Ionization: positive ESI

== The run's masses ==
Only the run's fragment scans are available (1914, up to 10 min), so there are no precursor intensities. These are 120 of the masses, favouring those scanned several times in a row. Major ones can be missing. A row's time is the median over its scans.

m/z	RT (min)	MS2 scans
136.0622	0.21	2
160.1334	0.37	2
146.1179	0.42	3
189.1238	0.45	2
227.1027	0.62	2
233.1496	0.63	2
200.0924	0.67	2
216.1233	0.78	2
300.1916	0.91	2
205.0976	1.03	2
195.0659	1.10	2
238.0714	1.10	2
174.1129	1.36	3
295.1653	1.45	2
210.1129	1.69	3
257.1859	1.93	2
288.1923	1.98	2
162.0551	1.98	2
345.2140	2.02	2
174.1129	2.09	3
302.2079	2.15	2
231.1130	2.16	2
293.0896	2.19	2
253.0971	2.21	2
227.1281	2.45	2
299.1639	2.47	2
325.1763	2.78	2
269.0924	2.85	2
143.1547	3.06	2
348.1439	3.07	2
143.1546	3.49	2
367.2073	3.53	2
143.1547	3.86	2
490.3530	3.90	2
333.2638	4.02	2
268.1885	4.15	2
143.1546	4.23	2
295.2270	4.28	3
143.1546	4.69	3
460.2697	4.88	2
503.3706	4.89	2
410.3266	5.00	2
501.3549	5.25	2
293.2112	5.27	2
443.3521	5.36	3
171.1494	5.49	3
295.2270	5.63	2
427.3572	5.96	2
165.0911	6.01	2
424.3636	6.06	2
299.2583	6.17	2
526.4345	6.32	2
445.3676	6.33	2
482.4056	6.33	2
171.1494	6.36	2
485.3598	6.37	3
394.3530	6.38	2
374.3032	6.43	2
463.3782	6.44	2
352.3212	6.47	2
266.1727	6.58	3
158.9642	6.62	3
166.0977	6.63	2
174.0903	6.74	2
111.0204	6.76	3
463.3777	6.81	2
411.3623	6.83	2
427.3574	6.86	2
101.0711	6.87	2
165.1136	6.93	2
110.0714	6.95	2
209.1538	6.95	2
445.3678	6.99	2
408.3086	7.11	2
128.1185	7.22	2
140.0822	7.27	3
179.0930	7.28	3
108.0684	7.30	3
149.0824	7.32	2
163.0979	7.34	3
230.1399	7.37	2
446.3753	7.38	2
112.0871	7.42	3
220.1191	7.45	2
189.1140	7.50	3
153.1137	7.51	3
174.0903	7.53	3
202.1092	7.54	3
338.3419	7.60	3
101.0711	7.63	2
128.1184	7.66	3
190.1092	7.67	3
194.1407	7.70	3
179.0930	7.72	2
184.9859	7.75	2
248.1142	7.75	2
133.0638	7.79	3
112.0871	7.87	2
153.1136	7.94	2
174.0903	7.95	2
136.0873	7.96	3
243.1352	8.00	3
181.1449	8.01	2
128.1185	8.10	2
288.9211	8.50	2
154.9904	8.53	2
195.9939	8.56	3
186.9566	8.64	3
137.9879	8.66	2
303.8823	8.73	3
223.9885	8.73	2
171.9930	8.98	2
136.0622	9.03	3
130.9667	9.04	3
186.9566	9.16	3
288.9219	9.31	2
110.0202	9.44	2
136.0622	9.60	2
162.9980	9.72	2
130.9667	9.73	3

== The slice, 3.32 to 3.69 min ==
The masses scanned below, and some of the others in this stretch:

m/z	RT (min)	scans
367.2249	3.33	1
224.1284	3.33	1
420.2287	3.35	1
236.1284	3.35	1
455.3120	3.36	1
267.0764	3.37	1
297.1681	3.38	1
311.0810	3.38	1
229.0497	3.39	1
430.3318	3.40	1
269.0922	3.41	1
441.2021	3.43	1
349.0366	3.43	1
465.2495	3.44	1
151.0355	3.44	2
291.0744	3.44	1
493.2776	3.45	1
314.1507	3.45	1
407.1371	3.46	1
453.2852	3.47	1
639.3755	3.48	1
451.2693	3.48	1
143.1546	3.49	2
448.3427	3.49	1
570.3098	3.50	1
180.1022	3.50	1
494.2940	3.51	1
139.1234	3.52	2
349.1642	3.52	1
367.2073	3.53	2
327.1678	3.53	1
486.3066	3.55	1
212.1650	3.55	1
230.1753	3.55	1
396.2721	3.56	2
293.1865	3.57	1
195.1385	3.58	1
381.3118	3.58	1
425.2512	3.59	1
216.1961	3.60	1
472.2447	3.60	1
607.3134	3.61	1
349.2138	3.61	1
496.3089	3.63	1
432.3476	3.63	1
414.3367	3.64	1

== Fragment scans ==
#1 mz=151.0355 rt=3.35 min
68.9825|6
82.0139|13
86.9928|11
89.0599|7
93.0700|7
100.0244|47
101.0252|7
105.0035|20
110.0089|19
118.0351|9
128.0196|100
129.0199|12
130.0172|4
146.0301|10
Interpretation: Reads as magnesium adduct ion (MgC5H7N2O2+).

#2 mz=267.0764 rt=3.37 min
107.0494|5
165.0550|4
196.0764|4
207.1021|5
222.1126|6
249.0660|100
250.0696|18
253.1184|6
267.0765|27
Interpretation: Ion formula probably C15H11N2O3+.
Peak formulas, by exact mass:
267.0765: C15H11N2O3+ precursor
249.0660: C15H9N2O2+ loss of H2O
196.0764: C13H10NO+ loss of C2HNO2
107.0494: C7H7O+ loss of C8H4N2O2

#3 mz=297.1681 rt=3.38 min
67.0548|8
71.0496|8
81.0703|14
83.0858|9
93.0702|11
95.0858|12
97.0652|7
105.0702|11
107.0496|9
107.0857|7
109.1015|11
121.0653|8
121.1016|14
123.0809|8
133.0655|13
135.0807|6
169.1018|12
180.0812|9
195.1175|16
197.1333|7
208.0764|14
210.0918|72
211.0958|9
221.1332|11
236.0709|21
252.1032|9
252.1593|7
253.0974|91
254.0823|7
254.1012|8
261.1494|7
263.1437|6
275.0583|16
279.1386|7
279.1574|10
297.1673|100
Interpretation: Neutral losses: H2O to 279.1574. Low-mass fragments fit 169.1018 C13H13+, 135.0807 C9H11O+, 121.1016 C9H13+, 109.1015 C8H13+, 107.0857 C8H11+, 105.0702 C8H9+, 97.0652 C6H9O+, 95.0858 C7H11+, 93.0702 C7H9+, 83.0858 C6H11+, 81.0703 C6H9+, 71.0496 C4H7O+, 67.0548 C5H7+.

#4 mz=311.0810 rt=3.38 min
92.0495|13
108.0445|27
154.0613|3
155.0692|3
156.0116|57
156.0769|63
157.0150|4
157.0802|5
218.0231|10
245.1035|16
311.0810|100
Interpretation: [M+H]+ of Sulfadimethoxine (C12H14N4O4S); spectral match. COc1cc(NS(=O)(=O)c2ccc(N)cc2)nc(OC)n1 The isomer Sulfadoxine (COc1ncnc(NS(=O)(=O)c2ccc(N)cc2)c1OC) fits about as well. Compound class: Benzene and substituted derivatives.
Peak formulas, by exact mass:
311.0810: C12H15N4O4S+ precursor
245.1035: C12H13N4O2+ loss of H2O2S
218.0231: C6H8N3O4S+ loss of C6H7N
156.0769: C6H10N3O2+ loss of C6H5NO2S
156.0116: C6H6NO2S+ loss of C6H9N3O2
154.0613: C6H8N3O2+ loss of C6H7NO2S
108.0445: C6H6NO+
92.0495: C6H6N+

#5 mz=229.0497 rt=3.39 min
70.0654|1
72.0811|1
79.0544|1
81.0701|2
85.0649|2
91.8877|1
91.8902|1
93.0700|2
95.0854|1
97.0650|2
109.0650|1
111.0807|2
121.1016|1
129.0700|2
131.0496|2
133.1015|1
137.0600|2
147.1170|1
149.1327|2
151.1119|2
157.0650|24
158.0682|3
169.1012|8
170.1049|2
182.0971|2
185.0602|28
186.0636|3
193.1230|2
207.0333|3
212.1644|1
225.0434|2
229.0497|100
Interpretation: Ion C13H9O4+, likely [M+H]+ of C13H8O4; structure open.
Ranked candidates for C13H8O4 [M+H]+:
Urolithin, O=c1oc2cc(O)ccc2c2ccc(O)cc12 (0.26)
3-hydroxydibenzofuran-1-carboxylic acid, O=C(O)c1cc(O)cc2oc3ccccc3c12 (0.05)
not listed (0.69)
Peak formulas, by exact mass:
229.0497: C13H9O4+ precursor
185.0602: C12H9O2+ loss of CO2
157.0650: C11H9O+ loss of C2O3
131.0496: C9H7O+ loss of C4H2O3
129.0700: C10H9+ loss of C3O4

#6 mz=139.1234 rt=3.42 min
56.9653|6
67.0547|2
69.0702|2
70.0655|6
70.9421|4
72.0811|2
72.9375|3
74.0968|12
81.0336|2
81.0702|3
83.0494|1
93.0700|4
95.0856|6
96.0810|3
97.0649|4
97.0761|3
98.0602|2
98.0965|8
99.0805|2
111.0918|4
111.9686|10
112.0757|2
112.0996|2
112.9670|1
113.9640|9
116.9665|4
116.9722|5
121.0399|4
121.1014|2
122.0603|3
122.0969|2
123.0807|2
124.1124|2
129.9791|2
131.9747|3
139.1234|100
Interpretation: Ion formula probably C8H15N2+. This spectrum alone may not be enough to confirm it.

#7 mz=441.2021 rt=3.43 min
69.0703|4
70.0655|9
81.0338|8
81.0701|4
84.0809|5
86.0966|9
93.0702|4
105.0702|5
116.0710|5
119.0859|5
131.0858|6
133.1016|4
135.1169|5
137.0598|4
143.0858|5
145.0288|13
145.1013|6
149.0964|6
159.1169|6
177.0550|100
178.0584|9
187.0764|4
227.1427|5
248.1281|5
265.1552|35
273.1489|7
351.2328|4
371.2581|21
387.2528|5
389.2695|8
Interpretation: Likely Diferuloyl putrescine, COc1cc(C=CC(=O)NCCCCNC(=O)C=Cc2ccc(O)c(OC)c2)ccc1O or a close isomer (C24H28N2O6, [M+H]+).
Ranked candidates for C24H28N2O6 [M+H]+:
Diferuloyl putrescine, COc1cc(C=CC(=O)NCCCCNC(=O)C=Cc2ccc(O)c(OC)c2)ccc1O (0.34)
COc1ccc(C=CC(=O)NCCCCNC(=O)C=Cc2ccc(OC)c(O)c2)cc1O (0.04)
COc1cc(C=CC(=O)N(CCCCN)C(=O)C=Cc2ccc(O)c(OC)c2)ccc1O (0.03)
not listed (0.59)
Peak formulas, by exact mass:
273.1489: C17H21O3+ loss of C7H8N2O3
265.1552: C14H21N2O3+ loss of C10H8O3
248.1281: C14H18NO3+ loss of C10H11NO3
227.1427: C16H19O+
187.0764: C12H11O2+
177.0550: C10H9O3+
159.1169: C12H15+
149.0964: C10H13O+
145.1013: C11H13+
145.0288: C9H5O2+
143.0858: C11H11+
137.0598: C8H9O2+
135.1169: C10H15+
133.1016: C10H13+
131.0858: C10H11+
119.0859: C9H11+
116.0710: C5H10NO2+
105.0702: C8H9+
93.0702: C7H9+
86.0966: C5H12N+
84.0809: C5H10N+
81.0701: C6H9+
81.0338: C5H5O+
70.0655: C4H8N+
69.0703: C5H9+

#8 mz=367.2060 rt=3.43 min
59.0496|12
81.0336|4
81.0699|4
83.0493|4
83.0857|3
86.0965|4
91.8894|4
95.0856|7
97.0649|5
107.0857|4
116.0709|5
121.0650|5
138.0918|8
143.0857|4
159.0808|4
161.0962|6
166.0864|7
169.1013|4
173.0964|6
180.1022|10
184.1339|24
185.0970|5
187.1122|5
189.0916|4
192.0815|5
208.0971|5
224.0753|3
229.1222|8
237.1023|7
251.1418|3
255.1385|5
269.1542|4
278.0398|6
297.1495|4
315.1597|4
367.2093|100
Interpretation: Low-mass fragments fit 169.1013 C13H13+, 143.0857 C11H11+, 138.0918 C8H12NO+, 121.0650 C8H9O+, 116.0709 C5H10NO2+, 107.0857 C8H11+, 97.0649 C6H9O+, 95.0856 C7H11+, 86.0965 C5H12N+, 83.0857 C6H11+, 83.0493 C5H7O+, 81.0699 C6H9+, 81.0336 C5H5O+, 59.0496 C3H7O+. Often a marker: 86.0965 (leucine or isoleucine immonium); isomers are possible.

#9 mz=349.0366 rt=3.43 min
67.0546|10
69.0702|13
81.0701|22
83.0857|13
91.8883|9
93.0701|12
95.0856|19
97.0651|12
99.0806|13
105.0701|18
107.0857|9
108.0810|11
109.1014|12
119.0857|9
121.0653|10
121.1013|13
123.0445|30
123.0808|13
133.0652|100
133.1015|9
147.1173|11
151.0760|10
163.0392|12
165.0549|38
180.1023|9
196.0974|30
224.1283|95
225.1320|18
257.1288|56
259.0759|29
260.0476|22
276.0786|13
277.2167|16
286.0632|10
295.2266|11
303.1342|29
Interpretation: Comes out with scan 4, and the two masses fit one molecule, C12H14N4O4S, as [M+H]+ there and [M+K]+ here. Tentatively Sulfadimethoxine, COc1cc(NS(=O)(=O)c2ccc(N)cc2)nc(OC)n1 (C12H14N4O4S, [M+K]+). Likely class: Benzene and substituted derivatives. This ion alone may not settle the call.
Peak formulas, by exact mass:
196.0974: C10H14NO3+ loss of C2KN3OS
180.1023: C10H14NO2+ loss of C2KN3O2S
151.0760: C9H11O2+ loss of C3H3KN4O2S
133.1015: C10H13+
133.0652: C9H9O+
123.0808: C8H11O+
123.0445: C7H7O2+
121.1013: C9H13+
121.0653: C8H9O+
119.0857: C9H11+
109.1014: C8H13+
108.0810: C7H10N+
107.0857: C8H11+
105.0701: C8H9+
99.0806: C6H11O+
97.0651: C6H9O+
95.0856: C7H11+
93.0701: C7H9+
83.0857: C6H11+
81.0701: C6H9+
69.0702: C5H9+
67.0546: C5H7+

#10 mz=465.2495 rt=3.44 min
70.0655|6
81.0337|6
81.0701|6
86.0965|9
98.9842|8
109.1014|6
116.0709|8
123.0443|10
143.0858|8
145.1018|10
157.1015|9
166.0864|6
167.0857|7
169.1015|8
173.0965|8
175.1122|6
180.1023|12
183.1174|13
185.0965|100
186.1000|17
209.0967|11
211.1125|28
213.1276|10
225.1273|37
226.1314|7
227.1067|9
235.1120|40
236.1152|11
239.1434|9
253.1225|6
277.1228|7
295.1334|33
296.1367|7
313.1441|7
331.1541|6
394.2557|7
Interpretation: Tentatively CCC(C)C(NC(=O)C(Cc1c[nH]c2ccccc12)NC(=O)C(N)Cc1ccccc1)C(=O)O or a related isomer (C26H32N4O4, [M+H]+). This scan alone may not settle the call.
Ranked candidates for C26H32N4O4 [M+H]+:
CCC(C)C(NC(=O)C(Cc1c[nH]c2ccccc12)NC(=O)C(N)Cc1ccccc1)C(=O)O (0.06)
CC(C)CC(NC(=O)C(Cc1c[nH]c2ccccc12)NC(=O)C(N)Cc1ccccc1)C(=O)O (0.04)
not listed (0.90)
Peak formulas, by exact mass:
313.1441: C19H21O4+ loss of C7H12N4
295.1334: C19H19O3+ loss of C7H14N4O
277.1228: C19H17O2+ loss of C7H16N4O2
253.1225: C17H17O2+
239.1434: C17H19O+
235.1120: C17H15O+
227.1067: C15H15O2+
225.1273: C16H17O+
213.1276: C15H17O+
211.1125: C15H15O+
209.0967: C15H13O+
185.0965: C13H13O+
183.1174: C14H15+
180.1023: C10H14NO2+
175.1122: C12H15O+
173.0965: C12H13O+
169.1015: C13H13+
167.0857: C13H11+
166.0864: C9H12NO2+
157.1015: C12H13+
145.1018: C11H13+
143.0858: C11H11+
123.0443: C7H7O2+
116.0709: C5H10NO2+
109.1014: C8H13+
86.0965: C5H12N+
81.0701: C6H9+
81.0337: C5H5O+
70.0655: C4H8N+

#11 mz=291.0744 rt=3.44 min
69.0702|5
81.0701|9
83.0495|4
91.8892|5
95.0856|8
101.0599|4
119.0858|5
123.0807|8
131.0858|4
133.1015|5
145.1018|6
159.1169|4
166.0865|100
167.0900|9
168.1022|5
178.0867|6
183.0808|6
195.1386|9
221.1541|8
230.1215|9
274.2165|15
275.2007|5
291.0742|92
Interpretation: The ion is C15H12N2NaO3+. This ion alone may not settle the call.

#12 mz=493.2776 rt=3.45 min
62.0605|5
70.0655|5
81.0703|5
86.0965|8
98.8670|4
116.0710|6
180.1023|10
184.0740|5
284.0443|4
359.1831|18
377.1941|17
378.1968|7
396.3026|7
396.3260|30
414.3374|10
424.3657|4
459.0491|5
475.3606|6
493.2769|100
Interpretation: Low-mass fragments fit 116.0710 C5H10NO2+, 86.0965 C5H12N+, 81.0703 C6H9+, 70.0655 C4H8N+, 62.0605 C2H8NO+. Often a marker: 70.0655 (proline immonium); isomers are possible.

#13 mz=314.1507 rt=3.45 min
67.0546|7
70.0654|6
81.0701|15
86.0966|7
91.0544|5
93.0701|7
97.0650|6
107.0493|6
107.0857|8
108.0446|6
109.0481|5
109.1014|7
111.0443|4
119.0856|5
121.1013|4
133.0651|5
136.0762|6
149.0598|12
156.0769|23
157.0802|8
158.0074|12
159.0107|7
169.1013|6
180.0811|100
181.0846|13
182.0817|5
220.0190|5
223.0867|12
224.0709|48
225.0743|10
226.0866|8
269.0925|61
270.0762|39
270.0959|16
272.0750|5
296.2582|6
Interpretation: Neutral losses: C2H7N to 269.0925, C3H9NO2 to 223.0867. Low-mass fragments fit 169.1013 C13H13+, 156.0769 C6H10N3O2+, 136.0762 C8H10NO+, 109.1014 C8H13+, 108.0446 C6H6NO+, 107.0857 C8H11+, 107.0493 C7H7O+, 97.0650 C6H9O+, 93.0701 C7H9+, 86.0966 C5H12N+, 81.0701 C6H9+, 70.0654 C4H8N+, 67.0546 C5H7+.

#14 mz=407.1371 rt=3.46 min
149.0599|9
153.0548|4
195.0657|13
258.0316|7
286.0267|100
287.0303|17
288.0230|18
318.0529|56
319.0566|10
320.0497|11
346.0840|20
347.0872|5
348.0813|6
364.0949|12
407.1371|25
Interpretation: Likely Amlodipine metabolite M9, CCOC(=O)c1c(COCCN)nc(C)c(C(=O)OC)c1-c1ccccc1Cl (C20H23ClN2O5, [M+H]+). Much of the strong signal is not assigned to this ion.

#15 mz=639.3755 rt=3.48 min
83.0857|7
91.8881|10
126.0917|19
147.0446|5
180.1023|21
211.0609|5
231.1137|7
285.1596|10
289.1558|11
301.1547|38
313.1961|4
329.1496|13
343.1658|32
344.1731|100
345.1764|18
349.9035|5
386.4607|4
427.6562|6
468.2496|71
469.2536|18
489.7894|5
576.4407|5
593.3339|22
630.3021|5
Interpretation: Ion formula probably C35H51N4O7+. Likely class: Tetrapyrroles and derivatives.
Peak formulas, by exact mass:
593.3339: C33H45N4O6+ loss of C2H6O
468.2496: C26H34N3O5+ loss of C9H17NO2
344.1731: C19H24N2O4+•
343.1658: C19H23N2O4+
329.1496: C18H21N2O4+
313.1961: C24H25+
301.1547: C17H21N2O3+
289.1558: C16H21N2O3+
285.1596: C17H21N2O2+
231.1137: C13H15N2O2+
180.1023: C10H14NO2+
147.0446: C9H7O2+
126.0917: C7H12NO+
83.0857: C6H11+

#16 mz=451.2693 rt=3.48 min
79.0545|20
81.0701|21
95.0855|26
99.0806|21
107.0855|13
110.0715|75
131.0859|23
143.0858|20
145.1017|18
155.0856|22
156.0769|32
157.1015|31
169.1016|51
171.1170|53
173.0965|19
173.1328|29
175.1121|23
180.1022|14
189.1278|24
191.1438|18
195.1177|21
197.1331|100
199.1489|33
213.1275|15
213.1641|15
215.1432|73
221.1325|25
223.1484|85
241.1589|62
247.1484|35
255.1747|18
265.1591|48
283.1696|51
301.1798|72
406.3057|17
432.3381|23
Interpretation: Ion formula probably C25H39O7+.
Peak formulas, by exact mass:
301.1798: C19H25O3+ loss of C6H14O4
255.1747: C18H23O+ loss of C7H16O6
247.1484: C19H19+
241.1589: C17H21O+
223.1484: C17H19+
221.1325: C17H17+
215.1432: C15H19O+
213.1641: C16H21+
213.1275: C15H17O+
199.1489: C15H19+
197.1331: C15H17+
195.1177: C15H15+
191.1438: C13H19O+
189.1278: C13H17O+
175.1121: C12H15O+
173.1328: C13H17+
173.0965: C12H13O+
171.1170: C13H15+
169.1016: C13H13+
157.1015: C12H13+
155.0856: C12H11+
145.1017: C11H13+
143.0858: C11H11+
131.0859: C10H11+
107.0855: C8H11+
99.0806: C6H11O+
95.0855: C7H11+
81.0701: C6H9+
79.0545: C6H7+

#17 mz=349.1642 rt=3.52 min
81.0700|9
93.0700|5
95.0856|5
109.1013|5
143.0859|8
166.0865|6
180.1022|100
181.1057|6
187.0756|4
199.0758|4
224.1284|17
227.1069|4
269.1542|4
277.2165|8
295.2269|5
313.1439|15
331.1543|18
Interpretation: Neutral losses: H2O to 331.1543, 2 H2O to 313.1439. Low-mass fragments fit 166.0865 C9H12NO2+, 143.0859 C11H11+, 109.1013 C8H13+, 95.0856 C7H11+, 81.0700 C6H9+.

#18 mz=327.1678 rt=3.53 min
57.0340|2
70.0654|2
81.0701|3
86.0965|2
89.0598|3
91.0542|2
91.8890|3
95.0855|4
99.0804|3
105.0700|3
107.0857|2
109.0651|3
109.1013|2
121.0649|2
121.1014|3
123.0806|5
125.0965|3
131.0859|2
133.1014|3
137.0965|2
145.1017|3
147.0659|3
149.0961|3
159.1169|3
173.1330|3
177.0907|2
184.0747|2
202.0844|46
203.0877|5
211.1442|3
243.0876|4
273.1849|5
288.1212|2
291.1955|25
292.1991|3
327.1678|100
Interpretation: Ion formula probably C17H24N2NaO3+. This ion alone may not settle the call.
Peak formulas, by exact mass:
327.1678: C17H24N2NaO3+ precursor
211.1442: C11H19N2O2+ loss of C6H5NaO
202.0844: C10H13NNaO2+ loss of C7H11NO
177.0907: C11H13O2+ loss of C6H11N2NaO
173.1330: C13H17+ loss of C4H7N2NaO3
159.1169: C12H15+ loss of C5H9N2NaO3
149.0961: C10H13O+ loss of C7H11N2NaO2
145.1017: C11H13+ loss of C6H11N2NaO3
137.0965: C9H13O+ loss of C8H11N2NaO2
133.1014: C10H13+ loss of C7H11N2NaO3
131.0859: C10H11+ loss of C7H13N2NaO3
125.0965: C8H13O+
123.0806: C8H11O+
121.1014: C9H13+
121.0649: C8H9O+
109.1013: C8H13+
109.0651: C7H9O+
107.0857: C8H11+
105.0700: C8H9+
99.0804: C6H11O+
95.0855: C7H11+
91.0542: C7H7+
86.0965: C5H12N+
81.0701: C6H9+
70.0654: C4H8N+
57.0340: C3H5O+

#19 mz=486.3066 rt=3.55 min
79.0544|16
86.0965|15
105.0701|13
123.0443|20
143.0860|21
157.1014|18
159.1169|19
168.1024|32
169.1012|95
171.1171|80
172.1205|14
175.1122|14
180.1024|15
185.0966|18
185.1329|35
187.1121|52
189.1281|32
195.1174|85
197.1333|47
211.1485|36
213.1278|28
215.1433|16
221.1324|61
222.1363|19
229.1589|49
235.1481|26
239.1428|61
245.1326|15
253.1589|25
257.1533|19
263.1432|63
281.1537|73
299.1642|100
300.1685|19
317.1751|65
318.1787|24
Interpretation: The ion is C25H44NO8+.
Peak formulas, by exact mass:
263.1432: C19H19O+
257.1533: C17H21O2+
253.1589: C18H21O+
245.1326: C19H17+
239.1428: C17H19O+
235.1481: C18H19+
229.1589: C16H21O+
221.1324: C17H17+
215.1433: C15H19O+
213.1278: C15H17O+
211.1485: C16H19+
197.1333: C15H17+
195.1174: C15H15+
189.1281: C13H17O+
187.1121: C13H15O+
185.1329: C14H17+
185.0966: C13H13O+
180.1024: C10H14NO2+
175.1122: C12H15O+
171.1171: C13H15+
169.1012: C13H13+
168.1024: C9H14NO2+
159.1169: C12H15+
157.1014: C12H13+
143.0860: C11H11+
123.0443: C7H7O2+
105.0701: C8H9+
79.0544: C6H7+

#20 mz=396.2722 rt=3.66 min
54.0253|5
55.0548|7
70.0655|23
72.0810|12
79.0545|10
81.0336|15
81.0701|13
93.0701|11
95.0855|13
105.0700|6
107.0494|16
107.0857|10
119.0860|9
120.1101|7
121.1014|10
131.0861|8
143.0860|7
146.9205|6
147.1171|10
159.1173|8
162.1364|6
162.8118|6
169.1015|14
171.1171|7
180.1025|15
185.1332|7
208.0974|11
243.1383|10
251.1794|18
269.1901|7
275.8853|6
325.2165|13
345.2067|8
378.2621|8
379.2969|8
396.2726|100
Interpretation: Ion formula probably C20H39NNaO5+. This ion alone may not settle the call.
Peak formulas, by exact mass:
396.2726: C20H39NNaO5+ precursor
378.2621: C20H37NNaO4+ loss of H2O
269.1901: C19H25O+
185.1332: C14H17+
180.1025: C10H14NO2+
171.1171: C13H15+
169.1015: C13H13+
159.1173: C12H15+
147.1171: C11H15+
143.0860: C11H11+
131.0861: C10H11+
121.1014: C9H13+
119.0860: C9H11+
107.0857: C8H11+
107.0494: C7H7O+
105.0700: C8H9+
95.0855: C7H11+
93.0701: C7H9+
81.0701: C6H9+
81.0336: C5H5O+
79.0545: C6H7+
72.0810: C4H10N+
70.0655: C4H8N+
55.0548: C4H7+

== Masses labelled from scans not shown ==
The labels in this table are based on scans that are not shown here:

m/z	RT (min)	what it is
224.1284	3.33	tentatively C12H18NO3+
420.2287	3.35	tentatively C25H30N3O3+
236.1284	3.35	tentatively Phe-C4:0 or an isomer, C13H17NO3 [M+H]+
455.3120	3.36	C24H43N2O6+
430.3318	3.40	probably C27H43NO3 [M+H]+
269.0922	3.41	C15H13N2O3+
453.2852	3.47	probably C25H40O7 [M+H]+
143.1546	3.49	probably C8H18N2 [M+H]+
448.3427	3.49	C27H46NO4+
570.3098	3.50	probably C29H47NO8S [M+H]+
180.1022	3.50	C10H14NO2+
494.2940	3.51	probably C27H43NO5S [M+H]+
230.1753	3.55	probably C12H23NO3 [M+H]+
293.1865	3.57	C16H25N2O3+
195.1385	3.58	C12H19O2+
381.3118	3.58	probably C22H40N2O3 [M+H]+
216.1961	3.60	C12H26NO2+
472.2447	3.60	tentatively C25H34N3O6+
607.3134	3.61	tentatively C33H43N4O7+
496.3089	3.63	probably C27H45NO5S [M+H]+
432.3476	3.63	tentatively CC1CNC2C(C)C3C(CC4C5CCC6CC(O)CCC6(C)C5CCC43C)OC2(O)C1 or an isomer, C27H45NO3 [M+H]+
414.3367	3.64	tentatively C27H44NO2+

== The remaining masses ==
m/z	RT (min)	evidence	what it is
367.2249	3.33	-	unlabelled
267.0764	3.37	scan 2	tentatively C15H11N2O3+
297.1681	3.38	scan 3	unlabelled
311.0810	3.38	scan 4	putatively Sulfadimethoxine or an isomer, C12H14N4O4S [M+H]+, often an added standard
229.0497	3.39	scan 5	probably C13H8O4 [M+H]+
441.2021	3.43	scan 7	likely Diferuloyl putrescine or an isomer, C24H28N2O6 [M+H]+
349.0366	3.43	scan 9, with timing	probably [M+K]+ of the molecule that gives 311.0810 (putatively Sulfadimethoxine or an isomer), often an added standard
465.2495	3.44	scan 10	tentatively CCC(C)C(NC(=O)C(Cc1c[nH]c2ccccc12)NC(=O)C(N)Cc1ccccc1)C(=O)O or an isomer, C26H32N4O4 [M+H]+
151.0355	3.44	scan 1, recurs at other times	probably a magnesium adduct ion (perhaps background, or a peak's tail)
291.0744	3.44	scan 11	probably C15H12N2NaO3+
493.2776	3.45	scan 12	unlabelled
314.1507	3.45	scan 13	unlabelled
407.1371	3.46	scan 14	likely Amlodipine metabolite M9, C20H23ClN2O5 [M+H]+ (the spectrum may be mixed)
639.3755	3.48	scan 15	tentatively C35H51N4O7+
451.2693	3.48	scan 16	tentatively C25H39O7+
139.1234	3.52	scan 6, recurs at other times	tentatively C8H15N2+ (perhaps background, or a peak's tail)
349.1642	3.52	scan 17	unlabelled
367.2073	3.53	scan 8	unlabelled
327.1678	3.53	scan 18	tentatively C17H24N2NaO3+
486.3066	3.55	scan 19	C25H44NO8+
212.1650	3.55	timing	probably [M+H-H2O]+ of the molecule that gives 230.1753 (C12H23NO3)
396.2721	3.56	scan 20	tentatively C20H39NNaO5+
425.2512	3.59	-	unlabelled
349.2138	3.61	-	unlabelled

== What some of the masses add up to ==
- At 3.38 min, 2 masses probably come from one molecule, putatively Sulfadimethoxine or an isomer (C12H14N4O4S), often an added standard: 311.0810 [M+H]+ and 349.0366 [M+K]+.
- At 3.55 min, 2 masses probably come from one molecule, C12H23NO3: 230.1753 [M+H]+ and 212.1650 [M+H-H2O]+.